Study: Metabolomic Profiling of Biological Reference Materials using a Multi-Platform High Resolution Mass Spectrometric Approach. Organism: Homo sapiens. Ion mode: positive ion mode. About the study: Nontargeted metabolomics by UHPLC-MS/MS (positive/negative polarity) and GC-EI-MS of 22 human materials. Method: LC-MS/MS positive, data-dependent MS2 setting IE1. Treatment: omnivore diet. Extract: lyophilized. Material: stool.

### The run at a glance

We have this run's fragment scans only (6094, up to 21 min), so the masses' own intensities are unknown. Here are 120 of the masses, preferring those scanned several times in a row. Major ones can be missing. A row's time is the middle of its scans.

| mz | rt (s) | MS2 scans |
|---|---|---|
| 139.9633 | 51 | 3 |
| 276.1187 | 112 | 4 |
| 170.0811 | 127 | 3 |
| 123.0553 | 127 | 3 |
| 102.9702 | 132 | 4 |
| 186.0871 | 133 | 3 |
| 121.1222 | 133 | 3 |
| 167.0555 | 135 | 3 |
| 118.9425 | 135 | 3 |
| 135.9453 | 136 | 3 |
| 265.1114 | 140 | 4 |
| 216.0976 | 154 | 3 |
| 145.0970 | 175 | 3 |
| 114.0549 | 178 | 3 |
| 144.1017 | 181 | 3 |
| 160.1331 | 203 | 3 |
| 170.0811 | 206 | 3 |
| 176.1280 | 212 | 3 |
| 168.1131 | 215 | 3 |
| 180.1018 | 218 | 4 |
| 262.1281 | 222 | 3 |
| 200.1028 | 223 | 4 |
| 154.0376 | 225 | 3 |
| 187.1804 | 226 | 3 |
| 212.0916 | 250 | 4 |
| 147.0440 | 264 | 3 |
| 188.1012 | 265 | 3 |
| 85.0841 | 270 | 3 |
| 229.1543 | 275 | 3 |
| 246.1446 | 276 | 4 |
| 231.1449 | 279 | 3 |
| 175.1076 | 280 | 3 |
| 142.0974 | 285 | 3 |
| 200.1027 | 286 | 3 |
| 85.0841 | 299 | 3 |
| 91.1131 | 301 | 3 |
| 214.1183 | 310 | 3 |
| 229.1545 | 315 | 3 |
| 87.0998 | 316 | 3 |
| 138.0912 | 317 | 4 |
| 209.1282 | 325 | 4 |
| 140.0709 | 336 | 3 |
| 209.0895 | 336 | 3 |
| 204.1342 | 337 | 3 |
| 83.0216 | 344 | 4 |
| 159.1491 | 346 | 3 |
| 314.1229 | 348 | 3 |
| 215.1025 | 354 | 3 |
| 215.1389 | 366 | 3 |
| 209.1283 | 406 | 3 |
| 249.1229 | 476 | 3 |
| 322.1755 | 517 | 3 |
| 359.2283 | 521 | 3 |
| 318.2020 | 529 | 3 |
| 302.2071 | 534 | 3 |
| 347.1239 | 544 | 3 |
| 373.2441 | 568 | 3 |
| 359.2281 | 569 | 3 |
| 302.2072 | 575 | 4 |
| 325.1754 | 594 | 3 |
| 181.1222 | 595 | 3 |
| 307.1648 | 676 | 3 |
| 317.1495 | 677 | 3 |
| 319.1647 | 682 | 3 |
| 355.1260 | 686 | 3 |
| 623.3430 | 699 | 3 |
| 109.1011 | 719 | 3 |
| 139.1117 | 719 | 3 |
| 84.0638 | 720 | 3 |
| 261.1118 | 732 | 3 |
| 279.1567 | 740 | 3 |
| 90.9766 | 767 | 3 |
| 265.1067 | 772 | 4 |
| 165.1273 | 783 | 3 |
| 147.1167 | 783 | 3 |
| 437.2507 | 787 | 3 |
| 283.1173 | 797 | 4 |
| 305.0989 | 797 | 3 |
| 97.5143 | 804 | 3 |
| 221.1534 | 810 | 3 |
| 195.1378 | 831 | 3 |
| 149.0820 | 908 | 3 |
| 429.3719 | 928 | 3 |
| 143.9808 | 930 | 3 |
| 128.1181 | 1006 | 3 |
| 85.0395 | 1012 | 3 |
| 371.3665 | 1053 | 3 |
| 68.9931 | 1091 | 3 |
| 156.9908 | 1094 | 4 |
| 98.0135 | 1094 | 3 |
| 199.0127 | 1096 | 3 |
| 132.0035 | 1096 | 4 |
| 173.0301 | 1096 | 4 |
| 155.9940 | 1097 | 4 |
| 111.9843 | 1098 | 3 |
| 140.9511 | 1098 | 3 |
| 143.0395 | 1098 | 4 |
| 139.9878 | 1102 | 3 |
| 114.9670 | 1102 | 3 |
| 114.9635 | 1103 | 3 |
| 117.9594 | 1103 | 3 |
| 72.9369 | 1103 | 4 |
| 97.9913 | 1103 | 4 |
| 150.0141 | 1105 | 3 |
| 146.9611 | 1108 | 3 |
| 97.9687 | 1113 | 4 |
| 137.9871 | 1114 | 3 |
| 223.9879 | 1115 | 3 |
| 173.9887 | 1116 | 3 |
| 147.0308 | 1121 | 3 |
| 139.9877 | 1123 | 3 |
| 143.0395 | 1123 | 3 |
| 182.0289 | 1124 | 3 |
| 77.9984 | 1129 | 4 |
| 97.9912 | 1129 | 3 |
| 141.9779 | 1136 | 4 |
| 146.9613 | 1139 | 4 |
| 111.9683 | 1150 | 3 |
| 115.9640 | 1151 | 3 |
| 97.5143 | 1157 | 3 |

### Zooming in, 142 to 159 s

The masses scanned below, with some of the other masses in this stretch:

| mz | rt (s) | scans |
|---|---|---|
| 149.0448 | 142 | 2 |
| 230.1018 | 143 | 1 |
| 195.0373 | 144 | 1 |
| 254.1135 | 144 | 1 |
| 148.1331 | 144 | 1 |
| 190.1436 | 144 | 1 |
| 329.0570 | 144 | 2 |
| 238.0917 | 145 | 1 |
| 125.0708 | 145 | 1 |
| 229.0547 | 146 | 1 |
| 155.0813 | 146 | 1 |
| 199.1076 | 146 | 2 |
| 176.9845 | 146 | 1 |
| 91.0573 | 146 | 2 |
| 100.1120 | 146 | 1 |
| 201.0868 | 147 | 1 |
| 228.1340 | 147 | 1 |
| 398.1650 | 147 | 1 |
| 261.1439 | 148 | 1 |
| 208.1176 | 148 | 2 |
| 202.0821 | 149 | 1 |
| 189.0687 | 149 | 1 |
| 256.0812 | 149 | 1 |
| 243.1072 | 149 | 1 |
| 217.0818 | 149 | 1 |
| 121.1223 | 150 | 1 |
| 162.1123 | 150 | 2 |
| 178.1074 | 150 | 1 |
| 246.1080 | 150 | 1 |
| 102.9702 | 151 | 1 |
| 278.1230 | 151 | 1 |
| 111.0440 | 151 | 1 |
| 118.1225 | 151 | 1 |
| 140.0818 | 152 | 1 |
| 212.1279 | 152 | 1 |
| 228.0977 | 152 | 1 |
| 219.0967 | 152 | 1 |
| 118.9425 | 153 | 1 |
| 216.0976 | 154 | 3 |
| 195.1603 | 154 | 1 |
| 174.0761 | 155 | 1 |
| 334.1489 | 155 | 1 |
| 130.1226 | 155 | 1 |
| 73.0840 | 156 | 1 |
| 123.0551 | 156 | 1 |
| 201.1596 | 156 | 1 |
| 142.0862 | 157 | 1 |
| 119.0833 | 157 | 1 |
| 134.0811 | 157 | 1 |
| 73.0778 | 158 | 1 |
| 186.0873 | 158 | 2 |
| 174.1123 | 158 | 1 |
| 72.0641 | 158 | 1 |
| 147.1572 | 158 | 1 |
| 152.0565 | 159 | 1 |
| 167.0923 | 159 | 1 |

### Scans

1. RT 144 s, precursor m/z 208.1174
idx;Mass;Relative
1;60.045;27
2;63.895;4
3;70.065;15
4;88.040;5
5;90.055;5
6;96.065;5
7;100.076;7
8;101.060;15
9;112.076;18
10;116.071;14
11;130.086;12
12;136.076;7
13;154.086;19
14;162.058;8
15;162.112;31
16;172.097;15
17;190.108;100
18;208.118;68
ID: Ion C8H18NO5+, likely [M+H]+ of C8H17NO5; structure open. (p = 0.95).
Fragment ions: 208.118 C8H18NO5+ precursor; 190.108 C8H16NO4+ (H2O lost); 172.097 C8H14NO3+ (2 H2O lost); 162.112 C7H16NO3+ (CH2O2 lost); 154.086 C8H12NO2+ (3 H2O lost); 136.076 C8H10NO+; 130.086 C6H12NO2+ (C2H6O3 lost); 116.071 C5H10NO2+ (C3H8O3 lost); 112.076 C6H10NO+; 101.060 C5H9O2+; 100.076 C5H10NO+; 90.055 C3H8NO2+; 88.040 C3H6NO2+; 70.065 C4H8N+; 60.045 C2H6NO+

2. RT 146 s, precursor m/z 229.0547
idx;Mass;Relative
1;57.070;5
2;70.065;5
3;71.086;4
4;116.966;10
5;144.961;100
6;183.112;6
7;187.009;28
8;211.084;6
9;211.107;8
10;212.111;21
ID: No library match. Candidate ion formulas, none certain: C12H15Cl2+, score 0.10. Precursor loses C3H6 to 187.009. By mass alone: 57.070 C4H9+.

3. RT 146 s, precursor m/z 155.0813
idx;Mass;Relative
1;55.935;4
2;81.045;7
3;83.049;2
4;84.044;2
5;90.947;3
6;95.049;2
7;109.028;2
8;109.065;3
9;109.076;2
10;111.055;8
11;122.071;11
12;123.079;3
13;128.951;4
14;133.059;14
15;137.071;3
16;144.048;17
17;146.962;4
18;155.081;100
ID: Best ion formula, uncertain: C7H11N2O2+. May be an in-source fragment.

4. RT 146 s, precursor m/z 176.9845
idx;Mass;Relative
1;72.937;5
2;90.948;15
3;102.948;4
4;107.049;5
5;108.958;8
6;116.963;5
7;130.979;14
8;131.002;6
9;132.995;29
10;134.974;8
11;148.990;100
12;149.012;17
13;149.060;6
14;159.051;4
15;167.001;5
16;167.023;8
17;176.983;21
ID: Probably not a sample metabolite as such: iron adduct ion, FeC4H9O4+. (p = 0.90)

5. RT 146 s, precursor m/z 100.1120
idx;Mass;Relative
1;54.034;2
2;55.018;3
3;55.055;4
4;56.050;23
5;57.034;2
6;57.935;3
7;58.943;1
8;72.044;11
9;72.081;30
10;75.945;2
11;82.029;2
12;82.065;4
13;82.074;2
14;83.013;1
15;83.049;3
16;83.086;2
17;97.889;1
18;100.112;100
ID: Ion C6H14N+, likely [M+H]+ of C6H13N; structure open. (p = 0.87).
Fragment ions: 100.112 C6H14N+ precursor; 83.086 C6H11+ (NH3 lost); 72.081 C4H10N+ (C2H4 lost); 56.050 C3H6N+ (C3H8 lost); 55.055 C4H7+ (C2H7N lost)

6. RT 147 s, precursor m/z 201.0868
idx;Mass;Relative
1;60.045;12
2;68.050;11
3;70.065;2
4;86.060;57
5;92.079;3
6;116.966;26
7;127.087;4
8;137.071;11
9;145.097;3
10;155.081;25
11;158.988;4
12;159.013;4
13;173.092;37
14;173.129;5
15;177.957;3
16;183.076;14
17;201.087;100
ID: Ion C8H13N2O4+, likely [M+H]+ of C8H12N2O4; structure open. (p = 0.93).
Fragment ions: 201.087 C8H13N2O4+ precursor; 183.076 C8H11N2O3+ (H2O lost); 173.092 C7H13N2O3+ (CO lost); 155.081 C7H11N2O2+ (CH2O2 lost); 145.097 C6H13N2O2+ (C2O2 lost); 137.071 C7H9N2O+ (CH2O2 + H2O lost); 127.087 C6H11N2O+ (C2H2O3 lost); 86.060 C4H8NO+; 70.065 C4H8N+; 68.050 C4H6N+; 60.045 C2H6NO+
Candidates for C8H12N2O4 [M+H]+, with the chance of each: O=C1C(CO)N=C(O)C2CC(O)CN12, p=0.47; O=C1NC(CO)C(=O)N2CCOCC12, p=0.05; O=C1NC(CO)C(=O)N2CCC(O)C12 (in silico), p=0.04; none of these, p=0.44

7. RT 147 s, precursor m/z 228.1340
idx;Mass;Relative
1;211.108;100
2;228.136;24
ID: Ion C10H18N3O3+, likely [M+H]+ of C10H17N3O3; structure open. (p = 0.77).
Fragment ions: 228.136 C10H18N3O3+ precursor; 211.108 C10H15N2O3+ (NH3 lost)

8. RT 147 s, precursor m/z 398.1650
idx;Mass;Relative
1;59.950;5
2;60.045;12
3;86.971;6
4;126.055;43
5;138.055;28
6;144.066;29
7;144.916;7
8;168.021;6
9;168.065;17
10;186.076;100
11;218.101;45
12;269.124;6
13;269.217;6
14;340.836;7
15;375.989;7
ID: Ion C15H28NO11+, likely [M+H]+ of C15H27NO11; structure open. (p = 0.98).
Fragment ions: 269.124 C10H21O8+; 218.101 C9H16NO5+; 186.076 C8H12NO4+; 168.065 C8H10NO3+; 144.066 C6H10NO3+; 138.055 C7H8NO2+; 126.055 C6H8NO2+; 60.045 C2H6NO+
Candidates for C15H27NO11 [M+H]+, with the chance of each: COC1OC(CO)C(O)C(OC2OC(CO)C(O)C(O)C2O)C1NC(C)=O, p=0.14; COC1C(O)C(CO)OC(OC2C(CO)OC(O)C(O)C2O)C1NC(C)=O, p=0.03; none of these, p=0.83

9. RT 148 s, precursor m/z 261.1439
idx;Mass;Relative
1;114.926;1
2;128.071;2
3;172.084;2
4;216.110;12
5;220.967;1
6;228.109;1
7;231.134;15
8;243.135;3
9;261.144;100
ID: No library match. Candidate ion formulas, none certain: C11H21N2O5+, score 0.79. If right, neutral C11H20N2O5, [M+H]+. Assuming C11H21N2O5+: fragments: 243.135 C11H19N2O4+, 231.134 C10H19N2O4+, 128.071 C6H10NO2+. Precursor loses CH2O to 231.134.

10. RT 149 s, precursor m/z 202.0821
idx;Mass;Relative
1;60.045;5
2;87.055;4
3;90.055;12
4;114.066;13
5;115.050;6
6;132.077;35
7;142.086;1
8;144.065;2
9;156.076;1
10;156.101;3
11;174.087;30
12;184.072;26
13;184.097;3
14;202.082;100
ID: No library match. No formula scored well. Precursor loses H2O to 184.072, CO to 174.087. By mass alone: 174.087 C6H12N3O3+, 144.065 C6H10NO3+, 115.050 C4H7N2O2+, 114.066 C4H8N3O+, 90.055 C3H8NO2+, 87.055 C3H7N2O+, 60.045 C2H6NO+.

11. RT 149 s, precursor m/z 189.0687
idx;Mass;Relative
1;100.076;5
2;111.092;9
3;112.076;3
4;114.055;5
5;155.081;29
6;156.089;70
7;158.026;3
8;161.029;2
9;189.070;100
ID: Best ion formula, uncertain: C7H13N2O2S+. (p = 0.57).
Fragment ions: 189.070 C7H13N2O2S+ precursor; 155.081 C7H11N2O2+ (H2S lost); 114.055 C5H8NO2+ (C2H5NS lost); 111.092 C6H11N2+ (CH2O2S lost); 100.076 C5H10NO+ (C2H3NOS lost)

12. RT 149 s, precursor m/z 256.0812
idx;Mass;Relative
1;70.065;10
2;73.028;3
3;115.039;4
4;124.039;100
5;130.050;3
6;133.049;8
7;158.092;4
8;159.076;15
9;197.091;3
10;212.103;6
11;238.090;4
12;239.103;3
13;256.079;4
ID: Likely ribosylnicotinic acid, O=C([O-])c1ccc[n+](C2OC(CO)C(O)C2O)c1 (C11H14NO6, [M]+). (p = 0.80).
Fragment ions: 256.079 C11H14NO6+ precursor; 133.049 C5H9O4+ (*C1OC(CO)C(O)C1O); 124.039 C6H6NO2+ (*[n+]1cccc(C(=O)[O-])c1); 70.065 C4H8N+
Candidates for C11H13NO6 [M]+, with the chance of each: ribosylnicotinic acid, O=C([O-])c1ccc[n+](C2OC(CO)C(O)C2O)c1, p=0.80; none of these, p=0.20

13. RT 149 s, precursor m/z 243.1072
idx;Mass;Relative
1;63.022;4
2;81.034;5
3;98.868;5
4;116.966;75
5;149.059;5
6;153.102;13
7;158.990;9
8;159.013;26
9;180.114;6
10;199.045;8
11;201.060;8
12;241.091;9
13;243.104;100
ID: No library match. No formula scored well. Precursor loses C3H6 to 201.060.

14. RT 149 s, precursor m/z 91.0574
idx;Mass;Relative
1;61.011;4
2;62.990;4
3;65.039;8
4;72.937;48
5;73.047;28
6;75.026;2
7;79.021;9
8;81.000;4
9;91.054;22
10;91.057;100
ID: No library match. No formula scored well. Precursor loses H2O to 73.047.

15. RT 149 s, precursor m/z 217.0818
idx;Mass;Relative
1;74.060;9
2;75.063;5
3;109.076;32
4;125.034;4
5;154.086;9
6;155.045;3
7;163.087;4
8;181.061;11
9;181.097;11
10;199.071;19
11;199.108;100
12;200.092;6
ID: Best ion formula, uncertain: C8H13N2O5+.

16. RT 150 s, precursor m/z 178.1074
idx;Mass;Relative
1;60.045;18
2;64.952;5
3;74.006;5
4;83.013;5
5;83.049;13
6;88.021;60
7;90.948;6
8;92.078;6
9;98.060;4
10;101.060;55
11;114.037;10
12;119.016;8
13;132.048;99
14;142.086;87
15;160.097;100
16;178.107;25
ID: Ion C7H16NO4+, likely [M+H]+ of C7H15NO4; structure open. (p = 0.93).
Fragment ions: 178.107 C7H16NO4+ precursor; 160.097 C7H14NO3+ (H2O lost); 142.086 C7H12NO2+ (2 H2O lost); 101.060 C5H9O2+ (C2H7NO2 lost); 98.060 C5H8NO+; 83.049 C5H7O+; 83.013 C4H3O2+; 60.045 C2H6NO+

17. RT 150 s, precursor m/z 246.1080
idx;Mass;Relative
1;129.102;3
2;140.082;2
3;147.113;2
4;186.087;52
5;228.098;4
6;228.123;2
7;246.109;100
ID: Best ion formula, uncertain: C9H16N3O5+. (p = 0.81).
Fragment ions: 246.109 C9H16N3O5+ precursor; 228.098 C9H14N3O4+ (H2O lost); 186.087 C7H12N3O3+ (C2H4O2 lost); 147.113 C6H15N2O2+ (C3HNO3 lost); 140.082 C6H10N3O+; 129.102 C6H13N2O+

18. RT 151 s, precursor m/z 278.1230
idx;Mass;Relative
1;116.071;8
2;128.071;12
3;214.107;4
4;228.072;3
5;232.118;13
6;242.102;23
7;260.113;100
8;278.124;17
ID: Ion C11H20NO7+, likely [M+H]+ of C11H19NO7; structure open. (p = 0.99). Class: Carboxylic acids and derivatives.
Fragment ions: 278.124 C11H20NO7+ precursor; 260.113 C11H18NO6+ (H2O lost); 242.102 C11H16NO5+ (2 H2O lost); 232.118 C10H18NO5+ (CH2O2 lost); 214.107 C10H16NO4+ (CH2O2 + H2O lost); 128.071 C6H10NO2+; 116.071 C5H10NO2+
Candidates for C11H19NO7 [M+H]+, with the chance of each: N-(1-Deoxy-1-fructosyl)proline, O=C(O)C1CCCN1CC1(O)OC(CO)C(O)C1O, p=0.27; O=C(O)C1CCCN1CC1(O)OCC(O)C(O)C1O, p=0.16; O=C(OCC1OC(O)C(O)C(O)C1O)C1CCCN1, p=0.04; O=CC(O)C(O)C(O)C(O)CN1CCCC1C(=O)O (in silico), p=0.04; none of these, p=0.49

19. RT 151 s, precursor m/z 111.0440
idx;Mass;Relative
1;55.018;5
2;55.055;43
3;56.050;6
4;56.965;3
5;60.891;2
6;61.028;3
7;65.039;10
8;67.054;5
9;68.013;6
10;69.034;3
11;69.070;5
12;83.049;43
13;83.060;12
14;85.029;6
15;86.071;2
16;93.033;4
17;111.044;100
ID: Composition C6H7O2+; not identified further. (p = 1.00).
Fragment ions: 111.044 C6H7O2+ precursor; 93.033 C6H5O+ (H2O lost); 85.029 C4H5O2+ (C2H2 lost); 83.049 C5H7O+ (CO lost); 69.034 C4H5O+ (C2H2O lost); 67.054 C5H7+ (CO2 lost); 65.039 C5H5+ (CH2O2 lost); 61.028 C2H5O2+ (C4H2 lost); 55.055 C4H7+ (C2O2 lost); 55.018 C3H3O+ (C3H4O lost)
Candidates for C6H6O2 [M+H]+, with the chance of each: Resorcinol, Oc1cccc(O)c1, p=0.22; Hydroquinone, Oc1ccc(O)cc1, p=0.05; none of these, p=0.73

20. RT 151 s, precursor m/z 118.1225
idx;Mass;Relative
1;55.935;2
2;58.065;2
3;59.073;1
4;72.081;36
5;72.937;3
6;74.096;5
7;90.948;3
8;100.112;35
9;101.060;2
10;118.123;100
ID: Ion C6H16NO+, likely [M+H]+ of C6H15NO; structure open. (p = 0.95).
Fragment ions: 118.123 C6H16NO+ precursor; 100.112 C6H14N+ (H2O lost); 74.096 C4H12N+ (C2H4O lost); 72.081 C4H10N+ (C2H6O lost); 58.065 C3H8N+ (C3H8O lost)
Candidates for C6H15NO [M+H]+, with the chance of each: N,N-Diethylethanolamine, CCN(CC)CCO, p=0.36; 3-(ethylamino)butan-2-ol, CCNC(C)C(C)O, p=0.07; none of these, p=0.57

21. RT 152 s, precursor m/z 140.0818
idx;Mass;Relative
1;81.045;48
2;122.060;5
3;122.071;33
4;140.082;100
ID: Likely 4-Amino-5-hydroxymethyl-2-methylpyrimidine, Cc1ncc(CO)c(=N)[nH]1 (C6H9N3O, [M+H]+). (p = 0.80).
Fragment ions: 140.082 C6H10N3O+ precursor; 122.071 C6H8N3+ (H2O lost); 81.045 C4H5N2+ (C2H5NO lost)
Candidates for C6H9N3O [M+H]+, with the chance of each: 4-Amino-5-hydroxymethyl-2-methylpyrimidine, Cc1ncc(CO)c(=N)[nH]1, p=0.80; none of these, p=0.20

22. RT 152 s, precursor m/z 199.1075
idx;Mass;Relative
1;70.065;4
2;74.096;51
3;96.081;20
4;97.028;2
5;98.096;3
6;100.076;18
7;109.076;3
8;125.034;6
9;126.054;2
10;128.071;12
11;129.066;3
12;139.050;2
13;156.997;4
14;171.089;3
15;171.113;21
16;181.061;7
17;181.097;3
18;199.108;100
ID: Composition C9H15N2O3+; not identified further. (p = 1.00).
Fragment ions: 199.108 C9H15N2O3+ precursor; 181.097 C9H13N2O2+ (H2O lost); 171.113 C8H15N2O2+ (CO lost); 139.050 C6H7N2O2+ (C3H8O lost); 129.066 C5H9N2O2+ (C4H6O lost); 128.071 C6H10NO2+ (C3H5NO lost); 126.054 C6H8NO2+ (C3H7NO lost); 125.034 C5H5N2O2+ (C4H10O lost); 109.076 C6H9N2+ (C3H6O3 lost); 100.076 C5H10NO+ (C4H5NO2 lost); 98.096 C6H12N+; 97.028 C5H5O2+; 96.081 C6H10N+; 74.096 C4H12N+; 70.065 C4H8N+

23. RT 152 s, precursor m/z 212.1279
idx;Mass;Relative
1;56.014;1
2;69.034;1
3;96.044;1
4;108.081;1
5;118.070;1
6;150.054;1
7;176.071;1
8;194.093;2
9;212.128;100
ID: Ion C11H18NO3+, likely [M+H]+ of C11H17NO3; structure open. (p = 0.72).
Fragment ions: 212.128 C11H18NO3+ precursor; 194.093 C11H14O3+•; 108.081 C7H10N+; 96.044 C5H6NO+; 69.034 C4H5O+; 56.014 C2H2NO+
Candidates for C11H17NO3 [M+H]+, with the chance of each: 3-[2-(2-methoxyethoxy)ethylamino]phenol, COCCOCCNc1cccc(O)c1, p=0.12; none of these, p=0.88

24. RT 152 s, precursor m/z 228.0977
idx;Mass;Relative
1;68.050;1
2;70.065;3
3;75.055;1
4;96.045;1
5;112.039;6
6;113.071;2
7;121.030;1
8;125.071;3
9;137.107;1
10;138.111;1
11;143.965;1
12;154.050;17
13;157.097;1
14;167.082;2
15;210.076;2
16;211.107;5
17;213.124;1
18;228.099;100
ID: [M+H]+ of C9H13N3O4; probably 2-(1-carboxyethylamino)-3-(1H-imidazol-5-yl)propanoic acid, CC(NC(Cc1cnc[nH]1)C(=O)O)C(=O)O or a near isomer. (p = 0.74). Class: Carboxylic acids and derivatives. This scan alone may not settle the call.
Fragment ions: 228.099 C9H14N3O4+ precursor; 167.082 C8H11N2O2+ (CH3NO2 lost); 157.097 C7H13N2O2+ (C2HNO2 lost); 154.050 C7H8NO3+ (C2H6N2O lost); 137.107 C8H13N2+ (CHNO4 lost); 125.071 C6H9N2O+; 113.071 C5H9N2O+; 112.039 C5H6NO2+; 96.045 C5H6NO+; 75.055 C2H7N2O+; 70.065 C4H8N+; 68.050 C4H6N+

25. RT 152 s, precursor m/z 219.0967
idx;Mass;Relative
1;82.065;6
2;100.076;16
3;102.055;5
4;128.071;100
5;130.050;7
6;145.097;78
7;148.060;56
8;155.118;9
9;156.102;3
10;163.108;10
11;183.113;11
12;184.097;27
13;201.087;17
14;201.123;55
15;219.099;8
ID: Ion C8H15N2O5+, likely [M+H]+ of C8H14N2O5; structure open. (p = 0.98). Class: Carboxylic acids and derivatives.
Fragment ions: 219.099 C8H15N2O5+ precursor; 201.087 C8H13N2O4+ (H2O lost); 163.108 C6H15N2O3+ (C2O2 lost); 148.060 C5H10NO4+ (C3H5NO lost); 145.097 C6H13N2O2+ (C2H2O3 lost); 130.050 C5H8NO3+ (C3H7NO2 lost); 128.071 C6H10NO2+ (C2H5NO3 lost); 102.055 C4H8NO2+; 100.076 C5H10NO+; 82.065 C5H8N+
Candidates for C8H14N2O5 [M+H]+, with the chance of each: Alanine glutamate, CC(N)C(=O)NC(CCC(=O)O)C(=O)O, p=0.44; none of these, p=0.56

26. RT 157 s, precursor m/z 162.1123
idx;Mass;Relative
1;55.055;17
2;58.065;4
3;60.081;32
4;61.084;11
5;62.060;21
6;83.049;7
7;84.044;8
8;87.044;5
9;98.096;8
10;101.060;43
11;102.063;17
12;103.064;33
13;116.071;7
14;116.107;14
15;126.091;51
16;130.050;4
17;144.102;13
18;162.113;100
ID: Composition C7H16NO3+; not identified further. (p = 1.00).
Fragment ions: 162.113 C7H16NO3+ precursor; 144.102 C7H14NO2+ (H2O lost); 126.091 C7H12NO+ (2 H2O lost); 116.107 C6H14NO+ (CH2O2 lost); 116.071 C5H10NO2+ (C2H6O lost); 101.060 C5H9O2+ (C2H7NO lost); 98.096 C6H12N+ (CH2O2 + H2O lost); 87.044 C4H7O2+ (C3H9NO lost); 84.044 C4H6NO+; 83.049 C5H7O+; 62.060 C2H8NO+; 60.081 C3H10N+; 58.065 C3H8N+; 55.055 C4H7+

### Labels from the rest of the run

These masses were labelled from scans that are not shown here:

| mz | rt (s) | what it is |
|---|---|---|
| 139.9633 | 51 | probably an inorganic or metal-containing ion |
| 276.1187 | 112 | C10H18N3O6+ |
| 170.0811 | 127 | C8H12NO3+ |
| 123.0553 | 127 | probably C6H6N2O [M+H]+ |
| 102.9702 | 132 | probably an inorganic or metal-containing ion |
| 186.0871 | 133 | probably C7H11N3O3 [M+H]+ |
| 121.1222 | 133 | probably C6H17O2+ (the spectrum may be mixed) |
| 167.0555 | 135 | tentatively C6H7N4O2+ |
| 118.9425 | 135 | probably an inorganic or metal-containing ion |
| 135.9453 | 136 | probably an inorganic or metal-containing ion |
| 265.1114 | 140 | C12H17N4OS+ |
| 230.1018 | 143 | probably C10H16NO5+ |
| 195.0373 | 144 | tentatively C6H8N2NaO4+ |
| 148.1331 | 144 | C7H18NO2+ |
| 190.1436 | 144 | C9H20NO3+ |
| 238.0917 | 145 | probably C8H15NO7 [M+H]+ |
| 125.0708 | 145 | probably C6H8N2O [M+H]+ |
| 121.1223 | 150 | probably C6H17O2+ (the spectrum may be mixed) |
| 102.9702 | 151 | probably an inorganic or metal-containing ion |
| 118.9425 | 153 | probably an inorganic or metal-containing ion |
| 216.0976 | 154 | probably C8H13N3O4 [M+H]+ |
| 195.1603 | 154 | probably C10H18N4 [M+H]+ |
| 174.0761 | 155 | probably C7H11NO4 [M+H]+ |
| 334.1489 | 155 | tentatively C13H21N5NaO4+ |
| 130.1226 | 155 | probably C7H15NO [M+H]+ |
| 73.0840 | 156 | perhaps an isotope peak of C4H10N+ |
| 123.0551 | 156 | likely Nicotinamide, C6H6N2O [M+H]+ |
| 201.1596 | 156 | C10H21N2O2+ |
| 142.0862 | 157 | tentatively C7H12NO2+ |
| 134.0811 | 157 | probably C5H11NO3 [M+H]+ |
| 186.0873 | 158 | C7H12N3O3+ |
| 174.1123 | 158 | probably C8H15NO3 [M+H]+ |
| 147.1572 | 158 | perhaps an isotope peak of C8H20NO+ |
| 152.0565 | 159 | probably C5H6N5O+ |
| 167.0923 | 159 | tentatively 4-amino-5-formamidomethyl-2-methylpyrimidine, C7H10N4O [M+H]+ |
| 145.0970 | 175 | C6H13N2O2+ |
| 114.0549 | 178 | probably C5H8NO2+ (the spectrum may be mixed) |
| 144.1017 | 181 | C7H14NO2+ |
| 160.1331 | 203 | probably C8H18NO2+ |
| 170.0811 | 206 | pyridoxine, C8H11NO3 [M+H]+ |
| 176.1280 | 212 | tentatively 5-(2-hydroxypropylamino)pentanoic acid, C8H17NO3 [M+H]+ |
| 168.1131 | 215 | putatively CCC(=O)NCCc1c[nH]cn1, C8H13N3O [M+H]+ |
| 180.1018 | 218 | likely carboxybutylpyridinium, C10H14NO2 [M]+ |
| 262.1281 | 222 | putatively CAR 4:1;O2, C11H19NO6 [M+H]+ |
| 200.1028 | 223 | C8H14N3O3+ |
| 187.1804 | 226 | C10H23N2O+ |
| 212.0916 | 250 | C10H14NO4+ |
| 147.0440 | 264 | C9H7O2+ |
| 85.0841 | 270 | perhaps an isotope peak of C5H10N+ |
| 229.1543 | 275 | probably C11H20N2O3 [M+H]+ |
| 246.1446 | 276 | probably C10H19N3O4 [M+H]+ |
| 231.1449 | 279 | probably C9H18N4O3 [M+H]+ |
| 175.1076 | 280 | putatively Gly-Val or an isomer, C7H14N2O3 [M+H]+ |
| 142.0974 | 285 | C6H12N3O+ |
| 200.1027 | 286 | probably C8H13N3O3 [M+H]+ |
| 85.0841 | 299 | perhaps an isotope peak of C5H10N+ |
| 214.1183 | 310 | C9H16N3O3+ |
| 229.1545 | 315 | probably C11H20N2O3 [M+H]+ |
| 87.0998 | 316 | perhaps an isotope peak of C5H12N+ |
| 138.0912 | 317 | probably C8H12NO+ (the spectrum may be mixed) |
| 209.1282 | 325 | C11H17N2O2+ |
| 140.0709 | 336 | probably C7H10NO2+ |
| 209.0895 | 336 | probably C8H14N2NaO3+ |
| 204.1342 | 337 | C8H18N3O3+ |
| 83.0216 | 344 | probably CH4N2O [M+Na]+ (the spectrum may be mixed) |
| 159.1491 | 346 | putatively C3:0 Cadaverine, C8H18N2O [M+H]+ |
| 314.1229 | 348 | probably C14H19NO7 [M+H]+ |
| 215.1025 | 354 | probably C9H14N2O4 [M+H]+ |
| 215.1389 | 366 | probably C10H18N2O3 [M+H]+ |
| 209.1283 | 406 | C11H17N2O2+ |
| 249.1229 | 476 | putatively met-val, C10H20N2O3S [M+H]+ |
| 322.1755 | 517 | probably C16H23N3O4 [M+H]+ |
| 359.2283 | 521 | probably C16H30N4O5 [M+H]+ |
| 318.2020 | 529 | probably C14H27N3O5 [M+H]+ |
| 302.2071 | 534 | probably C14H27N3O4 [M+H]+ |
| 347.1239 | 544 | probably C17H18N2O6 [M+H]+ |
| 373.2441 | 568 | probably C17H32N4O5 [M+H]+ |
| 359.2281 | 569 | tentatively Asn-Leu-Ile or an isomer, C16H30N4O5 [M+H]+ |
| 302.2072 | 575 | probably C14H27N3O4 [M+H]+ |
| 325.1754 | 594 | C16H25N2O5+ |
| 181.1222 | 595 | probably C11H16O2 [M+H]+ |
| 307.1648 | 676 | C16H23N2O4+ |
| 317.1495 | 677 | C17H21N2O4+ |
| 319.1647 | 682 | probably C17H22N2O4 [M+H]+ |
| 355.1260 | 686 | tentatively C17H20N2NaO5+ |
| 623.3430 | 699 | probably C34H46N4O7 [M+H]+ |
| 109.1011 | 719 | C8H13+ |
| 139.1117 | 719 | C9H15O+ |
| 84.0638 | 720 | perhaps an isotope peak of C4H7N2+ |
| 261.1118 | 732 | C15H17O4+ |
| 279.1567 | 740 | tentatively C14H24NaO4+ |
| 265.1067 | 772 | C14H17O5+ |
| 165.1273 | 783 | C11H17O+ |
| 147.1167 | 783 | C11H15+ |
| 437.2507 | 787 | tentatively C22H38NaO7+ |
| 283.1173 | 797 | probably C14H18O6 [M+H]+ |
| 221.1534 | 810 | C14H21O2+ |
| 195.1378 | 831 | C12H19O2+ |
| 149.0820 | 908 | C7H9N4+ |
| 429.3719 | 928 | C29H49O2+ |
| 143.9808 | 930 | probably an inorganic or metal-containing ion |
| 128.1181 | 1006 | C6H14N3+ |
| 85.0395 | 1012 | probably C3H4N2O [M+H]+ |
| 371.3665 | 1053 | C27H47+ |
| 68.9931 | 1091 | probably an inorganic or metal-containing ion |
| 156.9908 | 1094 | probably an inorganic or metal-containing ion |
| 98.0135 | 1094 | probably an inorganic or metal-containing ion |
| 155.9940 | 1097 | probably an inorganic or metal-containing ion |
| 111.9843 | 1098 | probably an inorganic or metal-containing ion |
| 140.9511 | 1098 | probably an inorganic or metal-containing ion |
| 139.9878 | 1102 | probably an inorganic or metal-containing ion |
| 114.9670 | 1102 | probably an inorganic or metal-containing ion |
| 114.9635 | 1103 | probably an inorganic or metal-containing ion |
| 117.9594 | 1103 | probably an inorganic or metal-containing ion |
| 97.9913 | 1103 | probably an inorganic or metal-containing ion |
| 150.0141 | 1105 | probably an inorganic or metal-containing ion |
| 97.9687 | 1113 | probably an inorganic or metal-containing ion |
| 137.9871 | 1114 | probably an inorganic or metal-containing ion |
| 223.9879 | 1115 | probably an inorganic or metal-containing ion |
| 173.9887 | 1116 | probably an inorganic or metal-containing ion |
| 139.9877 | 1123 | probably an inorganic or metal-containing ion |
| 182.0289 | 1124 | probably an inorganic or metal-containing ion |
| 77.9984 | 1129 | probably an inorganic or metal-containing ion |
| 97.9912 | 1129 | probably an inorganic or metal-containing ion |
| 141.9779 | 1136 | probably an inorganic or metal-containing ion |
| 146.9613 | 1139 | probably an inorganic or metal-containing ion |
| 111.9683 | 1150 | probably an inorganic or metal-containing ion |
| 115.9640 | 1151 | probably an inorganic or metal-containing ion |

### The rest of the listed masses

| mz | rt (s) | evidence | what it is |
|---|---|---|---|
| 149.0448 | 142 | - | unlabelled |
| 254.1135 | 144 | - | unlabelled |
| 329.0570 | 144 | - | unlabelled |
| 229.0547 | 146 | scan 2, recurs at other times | unlabelled (perhaps background, or a peak's tail) |
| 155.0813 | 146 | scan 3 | tentatively C7H11N2O2+ |
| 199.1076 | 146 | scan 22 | C9H15N2O3+ |
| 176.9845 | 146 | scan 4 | probably an iron adduct ion |
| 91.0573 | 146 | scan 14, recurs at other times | unlabelled (perhaps background, or a peak's tail) |
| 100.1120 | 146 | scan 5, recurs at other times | probably C6H13N [M+H]+ (perhaps background, or a peak's tail) |
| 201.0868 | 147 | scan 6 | probably C8H12N2O4 [M+H]+ |
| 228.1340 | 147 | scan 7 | probably C10H17N3O3 [M+H]+ |
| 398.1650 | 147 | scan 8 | probably C15H27NO11 [M+H]+ |
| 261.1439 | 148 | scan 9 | unlabelled |
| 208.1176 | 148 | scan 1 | probably C8H17NO5 [M+H]+ |
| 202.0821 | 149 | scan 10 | unlabelled |
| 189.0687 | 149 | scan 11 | tentatively C7H13N2O2S+ |
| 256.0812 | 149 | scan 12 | likely ribosylnicotinic acid, C11H14NO6 [M]+ |
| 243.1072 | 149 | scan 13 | unlabelled |
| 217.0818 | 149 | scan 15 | tentatively C8H13N2O5+ |
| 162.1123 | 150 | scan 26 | C7H16NO3+ |
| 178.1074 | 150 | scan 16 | probably C7H15NO4 [M+H]+ |
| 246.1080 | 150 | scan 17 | tentatively C9H16N3O5+ |
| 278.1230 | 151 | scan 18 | probably C11H19NO7 [M+H]+ |
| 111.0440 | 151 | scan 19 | C6H7O2+ |
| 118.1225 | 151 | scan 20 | probably C6H15NO [M+H]+ |
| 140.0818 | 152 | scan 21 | likely 4-Amino-5-hydroxymethyl-2-methylpyrimidine, C6H9N3O [M+H]+ |
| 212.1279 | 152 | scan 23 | probably C11H17NO3 [M+H]+ |
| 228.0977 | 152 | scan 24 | likely 2-(1-carboxyethylamino)-3-(1H-imidazol-5-yl)propanoic acid or an isomer, C9H13N3O4 [M+H]+ |
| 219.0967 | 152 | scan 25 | probably C8H14N2O5 [M+H]+ |
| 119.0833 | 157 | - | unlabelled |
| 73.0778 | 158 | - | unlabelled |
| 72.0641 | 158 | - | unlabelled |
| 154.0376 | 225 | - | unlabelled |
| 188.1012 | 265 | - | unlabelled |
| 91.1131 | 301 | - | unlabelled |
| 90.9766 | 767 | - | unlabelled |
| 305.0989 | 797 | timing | probably [M+Na]+ of the molecule that gives 283.1173 (C14H18O6) |
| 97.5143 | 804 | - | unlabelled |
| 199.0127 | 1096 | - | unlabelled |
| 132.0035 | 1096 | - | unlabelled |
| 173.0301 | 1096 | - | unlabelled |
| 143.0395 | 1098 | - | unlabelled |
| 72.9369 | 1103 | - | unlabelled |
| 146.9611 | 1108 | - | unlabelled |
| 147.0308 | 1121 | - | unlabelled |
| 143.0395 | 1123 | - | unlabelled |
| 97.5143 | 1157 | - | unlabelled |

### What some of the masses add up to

- At 797 s, 2 masses probably come from one molecule, C14H18O6: 283.1173 [M+H]+ and 305.0989 [M+Na]+.